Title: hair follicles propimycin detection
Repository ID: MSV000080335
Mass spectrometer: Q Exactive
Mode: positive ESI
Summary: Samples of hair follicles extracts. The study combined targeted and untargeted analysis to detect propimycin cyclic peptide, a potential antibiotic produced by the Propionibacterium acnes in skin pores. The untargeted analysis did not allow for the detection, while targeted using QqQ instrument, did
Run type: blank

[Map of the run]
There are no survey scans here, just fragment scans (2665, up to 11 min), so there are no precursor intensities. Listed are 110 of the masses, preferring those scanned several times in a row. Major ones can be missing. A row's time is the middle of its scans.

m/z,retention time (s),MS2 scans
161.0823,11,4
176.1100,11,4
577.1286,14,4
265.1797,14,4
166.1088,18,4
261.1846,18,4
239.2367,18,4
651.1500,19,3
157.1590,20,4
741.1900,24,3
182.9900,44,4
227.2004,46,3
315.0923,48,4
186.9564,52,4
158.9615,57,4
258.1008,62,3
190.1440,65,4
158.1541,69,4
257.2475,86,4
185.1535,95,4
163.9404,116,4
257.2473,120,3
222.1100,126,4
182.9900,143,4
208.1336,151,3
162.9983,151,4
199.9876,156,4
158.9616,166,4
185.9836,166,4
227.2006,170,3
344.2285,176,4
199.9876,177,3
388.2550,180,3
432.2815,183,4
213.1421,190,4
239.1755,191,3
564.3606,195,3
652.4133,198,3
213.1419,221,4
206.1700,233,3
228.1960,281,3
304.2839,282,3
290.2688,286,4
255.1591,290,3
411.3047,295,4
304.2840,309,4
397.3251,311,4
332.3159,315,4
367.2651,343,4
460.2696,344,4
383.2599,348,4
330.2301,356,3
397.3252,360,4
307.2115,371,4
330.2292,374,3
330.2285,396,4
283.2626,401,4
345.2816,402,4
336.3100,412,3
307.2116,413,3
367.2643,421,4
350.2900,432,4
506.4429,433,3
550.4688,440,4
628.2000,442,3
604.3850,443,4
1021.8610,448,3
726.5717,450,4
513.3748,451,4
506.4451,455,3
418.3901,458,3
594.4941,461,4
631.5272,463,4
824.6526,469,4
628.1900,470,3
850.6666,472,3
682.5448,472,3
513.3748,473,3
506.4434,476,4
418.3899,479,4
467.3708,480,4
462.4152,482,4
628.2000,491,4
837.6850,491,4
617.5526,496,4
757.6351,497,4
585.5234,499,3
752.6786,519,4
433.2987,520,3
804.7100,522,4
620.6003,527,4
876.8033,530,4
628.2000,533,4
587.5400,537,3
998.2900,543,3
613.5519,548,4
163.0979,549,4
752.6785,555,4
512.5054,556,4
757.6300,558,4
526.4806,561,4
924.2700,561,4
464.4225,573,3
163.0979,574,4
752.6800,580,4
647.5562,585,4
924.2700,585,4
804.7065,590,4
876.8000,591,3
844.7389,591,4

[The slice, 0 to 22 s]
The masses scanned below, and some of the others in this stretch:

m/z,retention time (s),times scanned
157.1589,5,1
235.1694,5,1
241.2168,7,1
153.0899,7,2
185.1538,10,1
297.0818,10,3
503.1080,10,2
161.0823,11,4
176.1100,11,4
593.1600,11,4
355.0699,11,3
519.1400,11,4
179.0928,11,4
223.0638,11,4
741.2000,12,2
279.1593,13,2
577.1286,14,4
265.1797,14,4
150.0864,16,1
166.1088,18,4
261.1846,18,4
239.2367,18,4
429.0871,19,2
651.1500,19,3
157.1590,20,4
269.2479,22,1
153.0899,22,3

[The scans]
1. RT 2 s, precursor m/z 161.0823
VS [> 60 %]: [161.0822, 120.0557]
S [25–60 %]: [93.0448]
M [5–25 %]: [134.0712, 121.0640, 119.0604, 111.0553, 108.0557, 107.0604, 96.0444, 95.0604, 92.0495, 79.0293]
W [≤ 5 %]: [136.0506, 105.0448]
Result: Ion formula C8H9N4+; adduct and structure open.
Peak formulas, by exact mass: 161.0822 C8H9N4+ precursor | 134.0712 C7H8N3+ loss of HCN | 120.0557 C6H6N3+ loss of C2H3N | 119.0604 C7H7N2+ loss of CH2N2 | 108.0557 C5H6N3+ loss of C3H3N | 107.0604 C6H7N2+ loss of C2H2N2 | 105.0448 C6H5N2+ loss of C2H4N2 | 95.0604 C5H7N2+ loss of C3H2N2 | 93.0448 C5H5N2+ loss of C3H4N2 | 92.0495 C6H6N+ loss of C2H3N3 | 79.0293 C4H3N2+ loss of C4H6N2

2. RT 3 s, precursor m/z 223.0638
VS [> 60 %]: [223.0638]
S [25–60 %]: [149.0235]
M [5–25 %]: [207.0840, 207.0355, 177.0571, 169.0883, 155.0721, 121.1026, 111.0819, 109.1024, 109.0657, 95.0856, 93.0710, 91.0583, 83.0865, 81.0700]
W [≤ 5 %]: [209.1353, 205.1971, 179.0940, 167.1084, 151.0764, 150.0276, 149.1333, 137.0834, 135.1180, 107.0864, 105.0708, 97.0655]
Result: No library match. No formula scored well. Mass differences fit CH2O2 to 177.0571. By mass alone: 111.0819 C7H11O+, 107.0864 C8H11+, 93.0710 C7H9+, 83.0865 C6H11+.

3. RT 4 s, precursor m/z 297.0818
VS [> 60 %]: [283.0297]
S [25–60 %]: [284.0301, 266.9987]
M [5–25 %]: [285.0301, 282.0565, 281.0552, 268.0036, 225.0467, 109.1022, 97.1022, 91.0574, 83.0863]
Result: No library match. No formula scored well. By mass alone: 109.1022 C8H13+, 97.1022 C7H13+, 83.0863 C6H11+.

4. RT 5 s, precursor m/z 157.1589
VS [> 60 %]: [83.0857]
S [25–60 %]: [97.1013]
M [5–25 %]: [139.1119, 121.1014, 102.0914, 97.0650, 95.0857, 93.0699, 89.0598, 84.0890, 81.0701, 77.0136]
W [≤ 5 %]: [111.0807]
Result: C10H21O+; most likely C10H20O as [M+H]+. No structure assigned.
Peak formulas, by exact mass: 97.1013 C7H13+ loss of C3H8O | 95.0857 C7H11+ | 83.0857 C6H11+ loss of C4H10O | 81.0701 C6H9+

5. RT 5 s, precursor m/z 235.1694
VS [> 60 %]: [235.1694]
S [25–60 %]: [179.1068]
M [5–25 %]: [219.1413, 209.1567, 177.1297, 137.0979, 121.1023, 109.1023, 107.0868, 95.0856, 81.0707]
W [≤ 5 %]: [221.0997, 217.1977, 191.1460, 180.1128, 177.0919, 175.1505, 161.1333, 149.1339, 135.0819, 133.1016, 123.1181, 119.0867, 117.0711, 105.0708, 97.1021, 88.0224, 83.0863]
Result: Best ion formula, uncertain: C15H23O2+.
Peak formulas, by exact mass: 235.1694 C15H23O2+ precursor | 179.1068 C11H15O2+ loss of C4H8 | 177.0919 C11H13O2+ loss of C4H10 | 161.1333 C12H17+ loss of C3H6O2 | 149.1339 C11H17+ loss of C4H6O2 | 135.0819 C9H11O+ loss of C6H12O | 133.1016 C10H13+ loss of C5H10O2 | 123.1181 C9H15+ loss of C6H8O2 | 121.1023 C9H13+ loss of C6H10O2 | 119.0867 C9H11+ loss of C6H12O2 | 117.0711 C9H9+ loss of C6H14O2 | 109.1023 C8H13+ loss of C7H10O2 | 107.0868 C8H11+ loss of C7H12O2 | 105.0708 C8H9+ loss of C7H14O2 | 97.1021 C7H13+ loss of C8H10O2 | 95.0856 C7H11+ loss of C8H12O2 | 83.0863 C6H11+ loss of C9H12O2 | 81.0707 C6H9+ loss of C9H14O2

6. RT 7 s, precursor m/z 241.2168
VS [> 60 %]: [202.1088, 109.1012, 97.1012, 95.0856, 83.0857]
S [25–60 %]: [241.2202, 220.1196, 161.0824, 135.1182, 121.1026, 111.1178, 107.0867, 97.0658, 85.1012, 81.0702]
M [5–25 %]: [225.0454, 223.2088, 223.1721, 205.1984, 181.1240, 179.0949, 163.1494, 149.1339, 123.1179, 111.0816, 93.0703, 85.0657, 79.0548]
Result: Best ion formula, uncertain: C15H29O2+.
Peak formulas, by exact mass: 163.1494 C12H19+ | 123.1179 C9H15+ loss of C6H14O2 | 121.1026 C9H13+ | 111.1178 C8H15+ loss of C7H14O2 | 111.0816 C7H11O+ loss of C8H18O | 109.1012 C8H13+ loss of C7H16O2 | 107.0867 C8H11+ | 97.1012 C7H13+ loss of C8H16O2 | 97.0658 C6H9O+ loss of C9H20O | 95.0856 C7H11+ loss of C8H18O2 | 93.0703 C7H9+ | 85.1012 C6H13+ loss of C9H16O2 | 85.0657 C5H9O+ loss of C10H20O | 83.0857 C6H11+ loss of C9H18O2 | 81.0702 C6H9+ loss of C9H20O2 | 79.0548 C6H7+

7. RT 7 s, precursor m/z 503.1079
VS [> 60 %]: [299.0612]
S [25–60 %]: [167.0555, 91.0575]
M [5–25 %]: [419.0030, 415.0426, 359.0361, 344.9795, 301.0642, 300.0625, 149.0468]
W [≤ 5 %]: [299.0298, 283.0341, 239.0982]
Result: Likely siloxane background ion.

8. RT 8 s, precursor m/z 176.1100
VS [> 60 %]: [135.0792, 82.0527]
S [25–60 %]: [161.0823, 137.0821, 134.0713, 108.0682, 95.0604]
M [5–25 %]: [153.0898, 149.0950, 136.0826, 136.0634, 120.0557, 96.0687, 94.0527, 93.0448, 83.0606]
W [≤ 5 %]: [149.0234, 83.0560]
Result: C11H14NO+; most likely C11H13NO as [M+H]+. No structure assigned.

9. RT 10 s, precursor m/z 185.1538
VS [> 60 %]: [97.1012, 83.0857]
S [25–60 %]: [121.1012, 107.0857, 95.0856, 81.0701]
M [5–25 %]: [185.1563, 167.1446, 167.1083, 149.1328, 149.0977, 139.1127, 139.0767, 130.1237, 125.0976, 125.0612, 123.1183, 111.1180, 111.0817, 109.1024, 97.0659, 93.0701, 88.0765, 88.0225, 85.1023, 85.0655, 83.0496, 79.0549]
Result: C11H21O2+; most likely C11H20O2 as [M+H]+. No structure assigned.
Peak formulas, by exact mass: 167.1446 C11H19O+ loss of H2O | 149.1328 C11H17+ loss of 2 H2O | 139.1127 C9H15O+ loss of C2H6O | 125.0976 C8H13O+ loss of C3H8O | 123.1183 C9H15+ loss of C2H6O2 | 121.1012 C9H13+ | 111.1180 C8H15+ loss of C3H6O2 | 111.0817 C7H11O+ loss of C4H10O | 109.1024 C8H13+ loss of C3H8O2 | 107.0857 C8H11+ | 97.1012 C7H13+ loss of C4H8O2 | 97.0659 C6H9O+ loss of C5H12O | 95.0856 C7H11+ loss of C4H10O2 | 93.0701 C7H9+ | 85.1023 C6H13+ loss of C5H8O2 | 85.0655 C5H9O+ loss of C6H12O | 83.0857 C6H11+ loss of C5H10O2 | 83.0496 C5H7O+ loss of C6H14O | 81.0701 C6H9+ loss of C5H12O2 | 79.0549 C6H7+

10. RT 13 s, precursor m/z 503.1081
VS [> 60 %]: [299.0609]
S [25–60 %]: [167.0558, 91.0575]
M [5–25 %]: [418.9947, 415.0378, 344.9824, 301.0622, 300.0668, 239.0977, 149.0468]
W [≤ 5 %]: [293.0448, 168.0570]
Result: Likely siloxane background ion.

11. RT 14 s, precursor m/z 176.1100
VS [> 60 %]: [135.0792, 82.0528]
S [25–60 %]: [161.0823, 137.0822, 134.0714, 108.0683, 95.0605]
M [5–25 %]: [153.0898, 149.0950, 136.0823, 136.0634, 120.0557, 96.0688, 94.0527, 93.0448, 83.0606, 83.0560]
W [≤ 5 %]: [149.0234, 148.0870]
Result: C11H14NO+; most likely C11H13NO as [M+H]+. No structure assigned.

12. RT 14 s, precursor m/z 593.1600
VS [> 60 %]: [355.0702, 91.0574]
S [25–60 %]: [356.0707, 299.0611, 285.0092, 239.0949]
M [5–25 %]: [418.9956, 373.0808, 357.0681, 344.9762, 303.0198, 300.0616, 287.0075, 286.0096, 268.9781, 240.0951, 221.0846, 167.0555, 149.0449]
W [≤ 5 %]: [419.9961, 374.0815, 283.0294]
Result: Likely siloxane background ion.

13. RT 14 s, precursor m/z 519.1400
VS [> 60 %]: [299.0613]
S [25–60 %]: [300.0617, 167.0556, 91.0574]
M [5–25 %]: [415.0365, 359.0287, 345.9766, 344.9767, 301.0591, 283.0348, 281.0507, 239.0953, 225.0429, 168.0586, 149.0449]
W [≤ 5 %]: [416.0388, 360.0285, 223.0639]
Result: Likely siloxane background ion.

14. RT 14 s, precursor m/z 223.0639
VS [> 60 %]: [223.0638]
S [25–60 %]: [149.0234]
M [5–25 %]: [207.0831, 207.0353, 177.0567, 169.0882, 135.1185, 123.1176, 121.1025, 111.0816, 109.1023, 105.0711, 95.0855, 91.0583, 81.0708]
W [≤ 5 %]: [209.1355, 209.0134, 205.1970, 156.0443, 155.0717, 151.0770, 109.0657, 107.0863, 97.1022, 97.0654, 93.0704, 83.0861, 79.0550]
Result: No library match. No formula scored well. Mass differences fit CH2O2 to 177.0567. By mass alone: 107.0863 C8H11+, 97.1022 C7H13+, 93.0704 C7H9+, 83.0861 C6H11+, 81.0708 C6H9+, 79.0550 C6H7+.

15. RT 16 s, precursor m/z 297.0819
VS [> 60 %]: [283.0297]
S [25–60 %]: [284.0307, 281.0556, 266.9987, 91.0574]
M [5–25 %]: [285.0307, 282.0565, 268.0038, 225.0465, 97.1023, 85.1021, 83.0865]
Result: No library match. No formula scored well. By mass alone: 97.1023 C7H13+, 85.1021 C6H13+, 83.0865 C6H11+.

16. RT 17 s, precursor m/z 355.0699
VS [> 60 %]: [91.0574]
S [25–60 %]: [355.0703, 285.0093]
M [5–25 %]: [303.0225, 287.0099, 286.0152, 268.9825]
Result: Likely siloxane background ion.

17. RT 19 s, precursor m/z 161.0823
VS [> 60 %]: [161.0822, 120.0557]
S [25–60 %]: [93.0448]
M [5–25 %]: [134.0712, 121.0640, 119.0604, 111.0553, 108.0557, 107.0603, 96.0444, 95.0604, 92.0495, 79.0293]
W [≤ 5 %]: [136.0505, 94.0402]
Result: Ion formula C8H9N4+; adduct and structure open.
Peak formulas, by exact mass: 161.0822 C8H9N4+ precursor | 134.0712 C7H8N3+ loss of HCN | 120.0557 C6H6N3+ loss of C2H3N | 119.0604 C7H7N2+ loss of CH2N2 | 108.0557 C5H6N3+ loss of C3H3N | 107.0603 C6H7N2+ loss of C2H2N2 | 95.0604 C5H7N2+ loss of C3H2N2 | 94.0402 C4H4N3+ loss of C4H5N | 93.0448 C5H5N2+ loss of C3H4N2 | 92.0495 C6H6N+ loss of C2H3N3 | 79.0293 C4H3N2+ loss of C4H6N2

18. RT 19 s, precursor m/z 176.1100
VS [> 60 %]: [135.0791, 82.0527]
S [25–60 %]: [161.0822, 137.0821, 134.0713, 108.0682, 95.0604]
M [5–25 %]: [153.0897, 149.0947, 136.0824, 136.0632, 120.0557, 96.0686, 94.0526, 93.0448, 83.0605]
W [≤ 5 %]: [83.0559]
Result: C11H14NO+; most likely C11H13NO as [M+H]+. No structure assigned.

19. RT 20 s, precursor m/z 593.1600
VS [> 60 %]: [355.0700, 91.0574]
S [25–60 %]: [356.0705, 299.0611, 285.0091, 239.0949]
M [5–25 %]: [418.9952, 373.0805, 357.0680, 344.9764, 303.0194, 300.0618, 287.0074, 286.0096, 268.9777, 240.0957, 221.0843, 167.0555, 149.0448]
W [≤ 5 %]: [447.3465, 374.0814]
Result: Likely siloxane background ion.

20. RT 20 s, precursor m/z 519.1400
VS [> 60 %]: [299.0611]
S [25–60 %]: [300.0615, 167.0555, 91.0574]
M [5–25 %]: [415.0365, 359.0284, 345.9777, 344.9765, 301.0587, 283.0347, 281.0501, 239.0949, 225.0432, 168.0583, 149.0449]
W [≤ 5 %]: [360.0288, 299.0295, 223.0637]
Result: Likely siloxane background ion.

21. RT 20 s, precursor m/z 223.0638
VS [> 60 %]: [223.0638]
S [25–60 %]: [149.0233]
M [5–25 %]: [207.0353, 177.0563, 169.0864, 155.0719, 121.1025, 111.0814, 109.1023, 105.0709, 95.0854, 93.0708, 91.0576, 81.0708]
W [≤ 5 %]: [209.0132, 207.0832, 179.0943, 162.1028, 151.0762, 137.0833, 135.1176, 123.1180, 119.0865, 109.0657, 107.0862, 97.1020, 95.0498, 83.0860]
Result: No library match. No formula scored well. By mass alone: 107.0862 C8H11+, 97.1020 C7H13+, 93.0708 C7H9+, 83.0860 C6H11+, 81.0708 C6H9+.

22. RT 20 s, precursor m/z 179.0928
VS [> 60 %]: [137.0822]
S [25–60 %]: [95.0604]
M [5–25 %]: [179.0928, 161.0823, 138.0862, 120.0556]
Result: C8H11N4O+; most likely C8H10N4O as [M+H]+. No structure assigned.
Peak formulas, by exact mass: 179.0928 C8H11N4O+ precursor | 161.0823 C8H9N4+ loss of H2O | 137.0822 C6H9N4+ loss of C2H2O | 120.0556 C6H6N3+ loss of C2H5NO | 95.0604 C5H7N2+ loss of C3H4N2O

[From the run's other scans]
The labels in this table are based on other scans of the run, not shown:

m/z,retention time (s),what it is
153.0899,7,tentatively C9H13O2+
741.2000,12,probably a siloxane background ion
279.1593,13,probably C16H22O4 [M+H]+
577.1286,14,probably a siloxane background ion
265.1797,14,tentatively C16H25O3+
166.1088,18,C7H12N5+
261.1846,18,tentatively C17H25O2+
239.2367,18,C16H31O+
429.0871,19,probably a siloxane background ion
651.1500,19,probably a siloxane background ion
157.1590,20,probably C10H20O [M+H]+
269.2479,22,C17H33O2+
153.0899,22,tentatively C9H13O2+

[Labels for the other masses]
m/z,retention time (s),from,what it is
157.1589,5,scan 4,probably C10H20O [M+H]+
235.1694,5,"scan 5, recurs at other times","tentatively C15H23O2+ (perhaps background, or a peak's tail)"
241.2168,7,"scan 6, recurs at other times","tentatively C15H29O2+ (perhaps background, or a peak's tail)"
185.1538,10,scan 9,probably C11H20O2 [M+H]+
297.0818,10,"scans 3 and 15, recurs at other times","unknown (perhaps background, or a peak's tail)"
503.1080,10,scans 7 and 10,probably a siloxane background ion
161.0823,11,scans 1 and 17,C8H9N4+
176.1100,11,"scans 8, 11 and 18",probably C11H13NO [M+H]+
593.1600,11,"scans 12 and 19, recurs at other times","probably a siloxane background ion (perhaps background, or a peak's tail)"
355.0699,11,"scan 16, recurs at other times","probably a siloxane background ion (perhaps background, or a peak's tail)"
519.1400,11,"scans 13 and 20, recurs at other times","probably a siloxane background ion (perhaps background, or a peak's tail)"
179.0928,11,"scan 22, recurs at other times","probably C8H10N4O [M+H]+ (perhaps background, or a peak's tail)"
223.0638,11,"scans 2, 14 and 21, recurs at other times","unknown (perhaps background, or a peak's tail)"
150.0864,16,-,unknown